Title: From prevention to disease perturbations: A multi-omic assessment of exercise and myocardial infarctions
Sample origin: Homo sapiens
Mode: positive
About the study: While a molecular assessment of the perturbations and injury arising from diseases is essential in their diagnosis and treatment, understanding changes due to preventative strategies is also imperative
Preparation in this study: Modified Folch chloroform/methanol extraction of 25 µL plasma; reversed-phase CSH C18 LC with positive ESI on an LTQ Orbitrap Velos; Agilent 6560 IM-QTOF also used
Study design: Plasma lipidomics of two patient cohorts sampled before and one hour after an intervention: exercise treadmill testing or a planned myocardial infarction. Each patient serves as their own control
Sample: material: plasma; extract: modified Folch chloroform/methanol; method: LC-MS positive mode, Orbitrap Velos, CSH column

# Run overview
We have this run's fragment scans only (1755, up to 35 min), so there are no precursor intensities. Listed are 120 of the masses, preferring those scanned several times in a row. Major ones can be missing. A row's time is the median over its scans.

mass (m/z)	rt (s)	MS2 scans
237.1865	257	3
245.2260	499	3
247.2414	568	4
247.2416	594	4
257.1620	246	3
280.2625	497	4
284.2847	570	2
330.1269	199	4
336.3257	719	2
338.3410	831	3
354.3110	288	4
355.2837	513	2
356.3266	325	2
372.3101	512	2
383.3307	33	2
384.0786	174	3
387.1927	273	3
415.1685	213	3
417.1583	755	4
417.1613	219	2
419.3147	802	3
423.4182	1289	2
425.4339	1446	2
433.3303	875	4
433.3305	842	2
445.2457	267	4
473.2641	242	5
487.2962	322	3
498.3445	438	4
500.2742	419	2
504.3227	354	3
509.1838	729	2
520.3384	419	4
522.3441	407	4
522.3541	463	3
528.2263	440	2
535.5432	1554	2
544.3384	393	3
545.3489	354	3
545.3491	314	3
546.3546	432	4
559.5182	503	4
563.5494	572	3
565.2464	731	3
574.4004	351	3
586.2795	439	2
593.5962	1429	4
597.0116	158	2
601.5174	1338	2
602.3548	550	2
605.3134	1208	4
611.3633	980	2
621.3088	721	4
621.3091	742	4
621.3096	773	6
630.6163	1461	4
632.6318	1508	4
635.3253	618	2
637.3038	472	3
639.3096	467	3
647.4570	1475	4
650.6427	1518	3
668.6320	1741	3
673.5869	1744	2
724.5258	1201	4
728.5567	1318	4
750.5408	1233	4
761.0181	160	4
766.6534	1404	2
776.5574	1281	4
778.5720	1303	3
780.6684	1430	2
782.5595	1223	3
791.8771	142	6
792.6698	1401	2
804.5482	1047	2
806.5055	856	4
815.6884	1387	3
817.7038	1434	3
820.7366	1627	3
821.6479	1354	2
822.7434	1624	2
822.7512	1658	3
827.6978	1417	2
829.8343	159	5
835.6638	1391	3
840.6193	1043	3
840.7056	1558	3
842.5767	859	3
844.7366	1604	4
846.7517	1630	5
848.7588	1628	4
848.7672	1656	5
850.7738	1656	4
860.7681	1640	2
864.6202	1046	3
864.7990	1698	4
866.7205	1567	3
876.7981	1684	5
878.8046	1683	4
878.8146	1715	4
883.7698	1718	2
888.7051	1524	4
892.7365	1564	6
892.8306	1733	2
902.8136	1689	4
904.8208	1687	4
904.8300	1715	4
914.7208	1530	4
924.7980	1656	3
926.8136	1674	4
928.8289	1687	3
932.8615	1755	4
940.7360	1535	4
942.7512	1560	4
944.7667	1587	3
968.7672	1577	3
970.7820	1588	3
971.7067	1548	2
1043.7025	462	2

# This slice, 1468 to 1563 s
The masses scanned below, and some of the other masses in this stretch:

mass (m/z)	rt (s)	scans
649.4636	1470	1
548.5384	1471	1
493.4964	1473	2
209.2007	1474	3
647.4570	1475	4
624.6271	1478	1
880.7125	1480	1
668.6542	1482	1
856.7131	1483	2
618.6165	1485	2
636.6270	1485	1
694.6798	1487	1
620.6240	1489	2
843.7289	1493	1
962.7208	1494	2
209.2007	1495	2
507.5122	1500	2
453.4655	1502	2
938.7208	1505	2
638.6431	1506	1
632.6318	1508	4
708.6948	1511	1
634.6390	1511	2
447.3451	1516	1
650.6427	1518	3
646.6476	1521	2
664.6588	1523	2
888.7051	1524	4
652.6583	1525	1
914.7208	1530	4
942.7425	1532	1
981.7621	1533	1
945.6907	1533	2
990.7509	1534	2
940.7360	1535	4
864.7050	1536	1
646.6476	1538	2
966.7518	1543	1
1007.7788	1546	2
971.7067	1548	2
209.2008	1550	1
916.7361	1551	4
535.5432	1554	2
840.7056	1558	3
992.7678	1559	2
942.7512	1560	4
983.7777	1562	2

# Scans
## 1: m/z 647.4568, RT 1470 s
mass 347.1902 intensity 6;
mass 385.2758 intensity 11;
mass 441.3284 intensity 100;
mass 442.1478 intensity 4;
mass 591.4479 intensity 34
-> Tentatively Irgafos 168, CC(C)(C)c1ccc(OP(Oc2ccc(C(C)(C)C)cc2C(C)(C)C)Oc2ccc(C(C)(C)C)cc2C(C)(C)C)c(C(C)(C)C)c1 (C42H63O3P, [M+H]+). Class: Benzene and substituted derivatives. This scan alone may not settle the call.
Candidates for C42H63O3P [M+H]+, with the chance of each: Irgafos 168, CC(C)(C)c1ccc(OP(Oc2ccc(C(C)(C)C)cc2C(C)(C)C)Oc2ccc(C(C)(C)C)cc2C(C)(C)C)c(C(C)(C)C)c1 53%; tris(3,5-ditert-butylphenyl) phosphite, CC(C)(C)c1cc(OP(Oc2cc(C(C)(C)C)cc(C(C)(C)C)c2)Oc2cc(C(C)(C)C)cc(C(C)(C)C)c2)cc(C(C)(C)C)c1 3%; not listed 44%

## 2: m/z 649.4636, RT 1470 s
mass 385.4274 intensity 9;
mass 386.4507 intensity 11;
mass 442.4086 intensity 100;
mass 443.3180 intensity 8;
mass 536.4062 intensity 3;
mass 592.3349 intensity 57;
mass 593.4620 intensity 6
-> Tentative composition C42H64O3P+. The selected precursor is its M+2 isotope peak.

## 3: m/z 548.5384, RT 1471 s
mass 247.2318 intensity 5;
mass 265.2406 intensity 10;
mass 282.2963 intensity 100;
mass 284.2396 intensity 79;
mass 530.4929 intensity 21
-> Tentative composition C36H70NO2+. This scan alone may not settle the call. Some main peaks are unassigned, so the spectrum may be mixed.

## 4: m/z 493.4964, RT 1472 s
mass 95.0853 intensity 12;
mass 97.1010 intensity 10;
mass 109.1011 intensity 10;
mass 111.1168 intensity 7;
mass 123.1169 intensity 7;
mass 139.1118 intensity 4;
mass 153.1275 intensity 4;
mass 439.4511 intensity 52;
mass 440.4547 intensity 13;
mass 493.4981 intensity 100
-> Tentative composition C33H65O2+. This scan alone may not settle the call.
Peaks: 95.0853: C7H11+; 97.1010: C7H13+; 109.1011: C8H13+; 111.1168: C8H15+; 123.1169: C9H15+; 139.1118: C9H15O+; 153.1275: C10H17O+; 439.4511: C29H59O2+ (loss of C4H6); 493.4981: C33H65O2+ (precursor)

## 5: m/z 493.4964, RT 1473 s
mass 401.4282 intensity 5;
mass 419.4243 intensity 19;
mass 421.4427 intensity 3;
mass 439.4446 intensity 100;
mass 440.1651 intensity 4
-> Tentative composition C33H65O2+. This scan alone may not settle the call. Some main peaks are unassigned, so the spectrum may be mixed.

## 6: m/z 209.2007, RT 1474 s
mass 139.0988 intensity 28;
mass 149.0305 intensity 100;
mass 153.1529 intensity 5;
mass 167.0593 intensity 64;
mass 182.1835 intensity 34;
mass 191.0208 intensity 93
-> Ion formula C13H25N2+; adduct and structure open. This scan alone may not settle the call. Some main peaks are unassigned, so the spectrum may be mixed.

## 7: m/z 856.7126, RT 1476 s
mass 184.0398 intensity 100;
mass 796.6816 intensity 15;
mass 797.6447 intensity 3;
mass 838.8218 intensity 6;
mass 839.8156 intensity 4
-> Likely formula C50H98NO7P ([M+H]+, ion C50H99NO7P+). This scan alone may not settle the call.
Peaks: 184.0398: C11H6NO2+

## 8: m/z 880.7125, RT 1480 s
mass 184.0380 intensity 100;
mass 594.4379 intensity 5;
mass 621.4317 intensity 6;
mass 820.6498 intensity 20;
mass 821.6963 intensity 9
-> Tentative composition C52H99NO7P+. This scan alone may not settle the call.

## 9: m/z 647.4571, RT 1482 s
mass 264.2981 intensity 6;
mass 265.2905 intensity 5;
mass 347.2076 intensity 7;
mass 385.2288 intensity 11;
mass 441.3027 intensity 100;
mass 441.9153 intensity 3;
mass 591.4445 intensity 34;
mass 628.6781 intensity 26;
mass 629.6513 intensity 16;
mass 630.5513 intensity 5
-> Ion formula C42H64O3P+; adduct and structure open. This scan alone may not settle the call.

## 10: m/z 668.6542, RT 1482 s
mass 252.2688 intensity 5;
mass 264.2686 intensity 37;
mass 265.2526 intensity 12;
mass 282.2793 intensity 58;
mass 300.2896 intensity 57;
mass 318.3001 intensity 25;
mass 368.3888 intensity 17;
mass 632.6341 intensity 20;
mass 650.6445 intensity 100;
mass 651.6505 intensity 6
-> Probably Cer 42:0;O3, C42H85NO4, as [M+H]+.
Peaks: 252.2688: C17H34N+; 264.2686: C18H34N+; 265.2526: C18H33O+; 282.2793: C18H36NO+; 300.2896: C18H38NO2+; 318.3001: C18H40NO3+; 368.3888: C24H50NO+; 632.6341: C42H82NO2+ (loss of 2 H2O); 650.6445: C42H84NO3+ (loss of H2O)

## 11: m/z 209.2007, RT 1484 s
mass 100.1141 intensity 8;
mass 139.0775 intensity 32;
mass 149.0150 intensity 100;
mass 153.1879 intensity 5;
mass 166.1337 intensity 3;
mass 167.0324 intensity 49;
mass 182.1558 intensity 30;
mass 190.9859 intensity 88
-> Ion formula C13H25N2+; adduct and structure open. This scan alone may not settle the call. Some main peaks are unassigned, so the spectrum may be mixed.

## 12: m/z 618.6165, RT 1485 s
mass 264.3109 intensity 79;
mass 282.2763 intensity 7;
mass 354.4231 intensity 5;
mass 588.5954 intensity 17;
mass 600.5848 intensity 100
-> Likely formula C41H81NO3 ([M+H-H2O]+, ion C41H80NO2+). Class: Sphingolipids. This scan alone may not settle the call.
Peaks: 600.5848: C41H76O2+•

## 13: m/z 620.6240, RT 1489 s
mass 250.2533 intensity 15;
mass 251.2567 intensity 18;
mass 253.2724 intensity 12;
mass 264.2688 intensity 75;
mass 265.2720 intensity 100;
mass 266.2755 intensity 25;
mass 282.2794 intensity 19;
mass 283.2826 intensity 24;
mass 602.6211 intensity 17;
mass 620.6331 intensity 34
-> Tentative composition C41H80NO2+. The selected precursor is its M+2 isotope peak.

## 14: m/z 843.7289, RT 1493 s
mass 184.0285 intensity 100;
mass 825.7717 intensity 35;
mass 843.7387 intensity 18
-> Tentatively the lipid SM 44:0;O3 (C49H101N2O7P, [M+H-H2O]+).
Peaks: 184.0285: C8H9O3P+•; 843.7387: C49H100N2O6P+ (precursor)

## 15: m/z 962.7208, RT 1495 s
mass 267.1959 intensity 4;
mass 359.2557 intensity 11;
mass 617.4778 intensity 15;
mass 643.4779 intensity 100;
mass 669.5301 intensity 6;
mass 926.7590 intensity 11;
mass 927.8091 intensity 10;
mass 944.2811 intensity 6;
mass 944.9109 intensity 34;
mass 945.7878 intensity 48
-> Tentative composition C63H96NO6+.
Peaks: 267.1959: C16H27O3+; 617.4778: C38H65O6+; 643.4779: C39H65NO6+•

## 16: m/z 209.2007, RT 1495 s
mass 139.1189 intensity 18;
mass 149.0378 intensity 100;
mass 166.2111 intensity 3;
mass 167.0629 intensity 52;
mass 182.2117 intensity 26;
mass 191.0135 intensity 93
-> Ion formula C13H25N2+; adduct and structure open. This scan alone may not settle the call. Some main peaks are unassigned, so the spectrum may be mixed.

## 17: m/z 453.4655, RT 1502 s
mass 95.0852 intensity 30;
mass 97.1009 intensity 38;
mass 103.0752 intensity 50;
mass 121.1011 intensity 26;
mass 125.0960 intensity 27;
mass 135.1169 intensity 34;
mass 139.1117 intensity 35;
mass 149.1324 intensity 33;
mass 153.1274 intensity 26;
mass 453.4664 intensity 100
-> Tentative composition C30H61O2+. Class: Fatty Acyls.
Peaks: 95.0852: C7H11+; 97.1009: C7H13+; 103.0752: C5H11O2+; 121.1011: C9H13+; 125.0960: C8H13O+; 135.1169: C10H15+; 139.1117: C9H15O+; 149.1324: C11H17+; 153.1274: C10H17O+; 453.4664: C30H61O2+ (precursor)

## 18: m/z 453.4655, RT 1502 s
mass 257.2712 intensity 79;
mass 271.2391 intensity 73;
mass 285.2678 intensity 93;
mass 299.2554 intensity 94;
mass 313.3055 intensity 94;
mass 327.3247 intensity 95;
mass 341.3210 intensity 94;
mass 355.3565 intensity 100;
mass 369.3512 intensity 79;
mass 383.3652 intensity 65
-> Ion formula C30H61O2+; adduct and structure open. Some main peaks are unassigned, so the spectrum may be mixed.

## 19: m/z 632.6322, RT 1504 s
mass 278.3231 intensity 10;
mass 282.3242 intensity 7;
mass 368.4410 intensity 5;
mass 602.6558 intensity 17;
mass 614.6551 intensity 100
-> Ion formula C42H82NO2+; adduct and structure open. Another ion of the same compound would help confirm this. Some main peaks are unassigned, so the spectrum may be mixed.

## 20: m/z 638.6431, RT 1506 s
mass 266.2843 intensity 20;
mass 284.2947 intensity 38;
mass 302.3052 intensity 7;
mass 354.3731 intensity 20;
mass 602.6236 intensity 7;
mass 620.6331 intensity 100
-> Probably Cer 41:0;O2, C41H83NO3, as [M+H]+.
Peaks: 266.2843: C18H36N+; 284.2947: C18H38NO+; 302.3052: C18H40NO2+; 354.3731: C23H48NO+; 602.6236: C41H80NO+ (loss of 2 H2O); 620.6331: C41H82NO2+ (loss of H2O)

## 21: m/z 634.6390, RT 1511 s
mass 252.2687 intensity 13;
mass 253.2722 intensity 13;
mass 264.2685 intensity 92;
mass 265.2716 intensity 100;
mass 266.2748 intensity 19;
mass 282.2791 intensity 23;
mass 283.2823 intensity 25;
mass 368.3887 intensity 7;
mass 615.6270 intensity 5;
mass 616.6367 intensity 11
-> Reads as inorganic or metal-containing ion. This scan alone may not settle the call.

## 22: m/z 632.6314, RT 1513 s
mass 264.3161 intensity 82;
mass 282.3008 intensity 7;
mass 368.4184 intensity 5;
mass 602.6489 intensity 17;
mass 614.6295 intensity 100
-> Ion formula C42H82NO2+; adduct and structure open. This scan alone may not settle the call.

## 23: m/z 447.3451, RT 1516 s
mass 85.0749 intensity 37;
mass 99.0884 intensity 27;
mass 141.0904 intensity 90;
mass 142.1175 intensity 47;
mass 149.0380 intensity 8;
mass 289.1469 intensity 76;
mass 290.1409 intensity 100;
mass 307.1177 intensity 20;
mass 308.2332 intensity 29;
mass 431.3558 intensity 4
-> Tentative composition C28H47O4+. This scan alone may not settle the call. Some main peaks are unassigned, so the spectrum may be mixed.

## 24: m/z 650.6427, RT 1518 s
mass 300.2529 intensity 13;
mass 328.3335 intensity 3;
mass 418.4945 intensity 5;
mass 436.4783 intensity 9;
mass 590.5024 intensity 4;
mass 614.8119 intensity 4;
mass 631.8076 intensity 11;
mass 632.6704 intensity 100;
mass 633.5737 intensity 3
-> Tentative composition C42H84NO3+. Some main peaks are unassigned, so the spectrum may be mixed.

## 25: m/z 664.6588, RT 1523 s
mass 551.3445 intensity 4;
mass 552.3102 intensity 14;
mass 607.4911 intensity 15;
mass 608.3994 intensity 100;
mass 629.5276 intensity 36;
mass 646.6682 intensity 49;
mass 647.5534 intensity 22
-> Tentative composition C43H86NO3+. This scan alone may not settle the call. Some main peaks are unassigned, so the spectrum may be mixed.

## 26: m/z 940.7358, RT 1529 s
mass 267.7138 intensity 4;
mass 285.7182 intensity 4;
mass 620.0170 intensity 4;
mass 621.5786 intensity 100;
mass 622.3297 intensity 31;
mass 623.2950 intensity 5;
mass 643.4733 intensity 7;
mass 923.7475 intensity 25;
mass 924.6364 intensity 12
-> Tentative composition C61H98NO6+.

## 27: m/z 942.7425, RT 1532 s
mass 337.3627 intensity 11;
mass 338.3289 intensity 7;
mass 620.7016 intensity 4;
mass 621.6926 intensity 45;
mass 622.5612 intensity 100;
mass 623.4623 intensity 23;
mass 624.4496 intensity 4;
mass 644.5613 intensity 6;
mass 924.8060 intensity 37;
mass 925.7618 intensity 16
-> Tentative composition C61H98NO6+. The selected precursor is its M+2 isotope peak.

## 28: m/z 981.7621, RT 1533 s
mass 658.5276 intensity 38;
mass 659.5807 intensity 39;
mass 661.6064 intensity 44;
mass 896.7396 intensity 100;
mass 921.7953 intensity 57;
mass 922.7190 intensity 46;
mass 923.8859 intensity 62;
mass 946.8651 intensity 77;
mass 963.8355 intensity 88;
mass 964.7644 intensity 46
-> Tentative composition C63H101N2O6+. Another ion of the same compound would help confirm this.

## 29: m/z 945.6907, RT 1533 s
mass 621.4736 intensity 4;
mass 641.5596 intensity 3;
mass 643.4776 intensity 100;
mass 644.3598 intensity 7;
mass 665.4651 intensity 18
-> Ion formula C61H94NaO6+; adduct and structure open. This scan alone may not settle the call.

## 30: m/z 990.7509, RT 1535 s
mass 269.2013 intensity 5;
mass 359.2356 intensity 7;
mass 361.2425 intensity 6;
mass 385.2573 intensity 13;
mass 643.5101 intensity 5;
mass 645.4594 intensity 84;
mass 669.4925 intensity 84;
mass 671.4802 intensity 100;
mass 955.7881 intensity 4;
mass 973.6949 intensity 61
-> Tentative composition C65H100NO6+.

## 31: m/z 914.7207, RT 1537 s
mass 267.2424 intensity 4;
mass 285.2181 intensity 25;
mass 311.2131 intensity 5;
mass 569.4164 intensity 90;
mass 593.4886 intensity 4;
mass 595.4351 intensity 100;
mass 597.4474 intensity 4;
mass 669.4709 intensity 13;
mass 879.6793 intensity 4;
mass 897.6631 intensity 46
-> Tentative composition C59H96NO6+.

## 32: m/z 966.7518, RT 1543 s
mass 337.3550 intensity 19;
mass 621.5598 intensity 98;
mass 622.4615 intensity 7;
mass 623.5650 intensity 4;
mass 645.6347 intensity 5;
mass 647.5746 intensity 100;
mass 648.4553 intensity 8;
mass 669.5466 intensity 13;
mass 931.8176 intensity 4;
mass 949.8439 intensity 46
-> Tentative composition C63H100NO6+.
Peaks: 621.5598: C43H73O2+; 622.4615: C43H60NO2+; 645.6347: C47H81+; 647.5746: C45H75O2+; 669.5466: C43H73O5+

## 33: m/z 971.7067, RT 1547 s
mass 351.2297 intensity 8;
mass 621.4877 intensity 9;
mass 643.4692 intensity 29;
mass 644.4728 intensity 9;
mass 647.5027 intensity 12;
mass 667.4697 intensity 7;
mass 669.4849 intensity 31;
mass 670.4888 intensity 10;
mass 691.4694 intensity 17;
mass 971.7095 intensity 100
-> Tentative composition C63H96NaO6+.
Peaks: 351.2297: C22H32NaO2+; 621.4877: C41H65O4+; 971.7095: C63H96NaO6+ (precursor)

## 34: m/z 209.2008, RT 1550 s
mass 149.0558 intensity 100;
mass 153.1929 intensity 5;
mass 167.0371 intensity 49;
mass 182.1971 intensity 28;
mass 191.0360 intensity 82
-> Ion formula C13H25N2+; adduct and structure open. This scan alone may not settle the call. Some main peaks are unassigned, so the spectrum may be mixed.

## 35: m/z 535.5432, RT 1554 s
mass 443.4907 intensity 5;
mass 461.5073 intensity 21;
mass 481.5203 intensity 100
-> Tentative composition C36H71O2+. This scan alone may not settle the call. Some main peaks are unassigned, so the spectrum may be mixed.

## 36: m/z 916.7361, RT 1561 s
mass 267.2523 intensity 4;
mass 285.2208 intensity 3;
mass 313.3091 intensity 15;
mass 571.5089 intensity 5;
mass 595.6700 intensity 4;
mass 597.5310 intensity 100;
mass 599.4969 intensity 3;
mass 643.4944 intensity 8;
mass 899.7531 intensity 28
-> Tentative composition C59H98NO6+. Class: Glycerolipids.
Peaks: 313.3091: C20H41O2+; 571.5089: C38H67O3+; 643.4944: C40H67O6+

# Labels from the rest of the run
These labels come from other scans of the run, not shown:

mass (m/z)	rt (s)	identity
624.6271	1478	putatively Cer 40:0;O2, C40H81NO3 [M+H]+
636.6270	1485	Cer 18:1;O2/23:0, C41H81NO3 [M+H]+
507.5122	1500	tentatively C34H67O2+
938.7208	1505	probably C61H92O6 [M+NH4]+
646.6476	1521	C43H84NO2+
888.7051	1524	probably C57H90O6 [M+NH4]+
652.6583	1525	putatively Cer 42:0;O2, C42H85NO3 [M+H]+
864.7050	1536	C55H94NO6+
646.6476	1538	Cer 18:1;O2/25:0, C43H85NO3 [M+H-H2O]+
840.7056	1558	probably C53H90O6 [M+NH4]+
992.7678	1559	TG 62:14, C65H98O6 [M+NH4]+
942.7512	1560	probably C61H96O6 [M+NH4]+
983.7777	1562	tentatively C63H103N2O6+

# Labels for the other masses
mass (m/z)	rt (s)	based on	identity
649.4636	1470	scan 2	perhaps an isotope peak of C42H64O3P+
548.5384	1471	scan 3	tentatively C36H70NO2+ (the spectrum may be mixed)
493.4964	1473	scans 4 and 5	tentatively C33H65O2+
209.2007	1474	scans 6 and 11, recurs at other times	probably C13H25N2+ (the spectrum may be mixed) (perhaps background, or a peak's tail)
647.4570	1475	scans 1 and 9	tentatively Irgafos 168, C42H63O3P [M+H]+, usually a lab contaminant
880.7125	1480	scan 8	tentatively C52H99NO7P+
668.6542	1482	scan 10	likely Cer 42:0;O3, C42H85NO4 [M+H]+
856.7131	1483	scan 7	probably C50H98NO7P [M+H]+
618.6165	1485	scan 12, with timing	probably [M+H-H2O]+ of the molecule that gives 636.6270 (Cer 18:1;O2/23:0)
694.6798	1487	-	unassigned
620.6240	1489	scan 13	perhaps an isotope peak of C41H80NO2+
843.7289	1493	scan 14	tentatively SM 44:0;O3, C49H101N2O7P [M+H-H2O]+
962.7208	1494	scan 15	tentatively C63H96NO6+
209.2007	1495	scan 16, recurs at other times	probably C13H25N2+ (the spectrum may be mixed) (perhaps background, or a peak's tail)
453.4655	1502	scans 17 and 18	tentatively C30H61O2+
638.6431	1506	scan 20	likely Cer 41:0;O2, C41H83NO3 [M+H]+
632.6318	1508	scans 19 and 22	probably C42H82NO2+ (the spectrum may be mixed)
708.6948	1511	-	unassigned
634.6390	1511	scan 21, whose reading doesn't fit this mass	unassigned
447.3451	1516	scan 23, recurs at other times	tentatively C28H47O4+ (the spectrum may be mixed) (perhaps background, or a peak's tail)
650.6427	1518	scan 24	tentatively C42H84NO3+ (the spectrum may be mixed)
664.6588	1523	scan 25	tentatively C43H86NO3+ (the spectrum may be mixed)
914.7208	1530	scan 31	tentatively C59H96NO6+
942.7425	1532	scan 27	perhaps an isotope peak of C61H98NO6+
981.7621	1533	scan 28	tentatively C63H101N2O6+
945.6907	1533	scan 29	probably C61H94NaO6+
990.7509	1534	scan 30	tentatively C65H100NO6+
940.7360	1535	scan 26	tentatively C61H98NO6+
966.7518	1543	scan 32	tentatively C63H100NO6+
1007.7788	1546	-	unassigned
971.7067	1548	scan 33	tentatively C63H96NaO6+
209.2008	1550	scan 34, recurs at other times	probably C13H25N2+ (the spectrum may be mixed) (perhaps background, or a peak's tail)
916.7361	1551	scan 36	tentatively C59H98NO6+
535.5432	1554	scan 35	tentatively C36H71O2+ (the spectrum may be mixed)

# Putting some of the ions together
- At 1485 s, 2 masses probably come from one molecule, Cer 18:1;O2/23:0 (C41H81NO3): 636.6270 [M+H]+ and 618.6165 [M+H-H2O]+.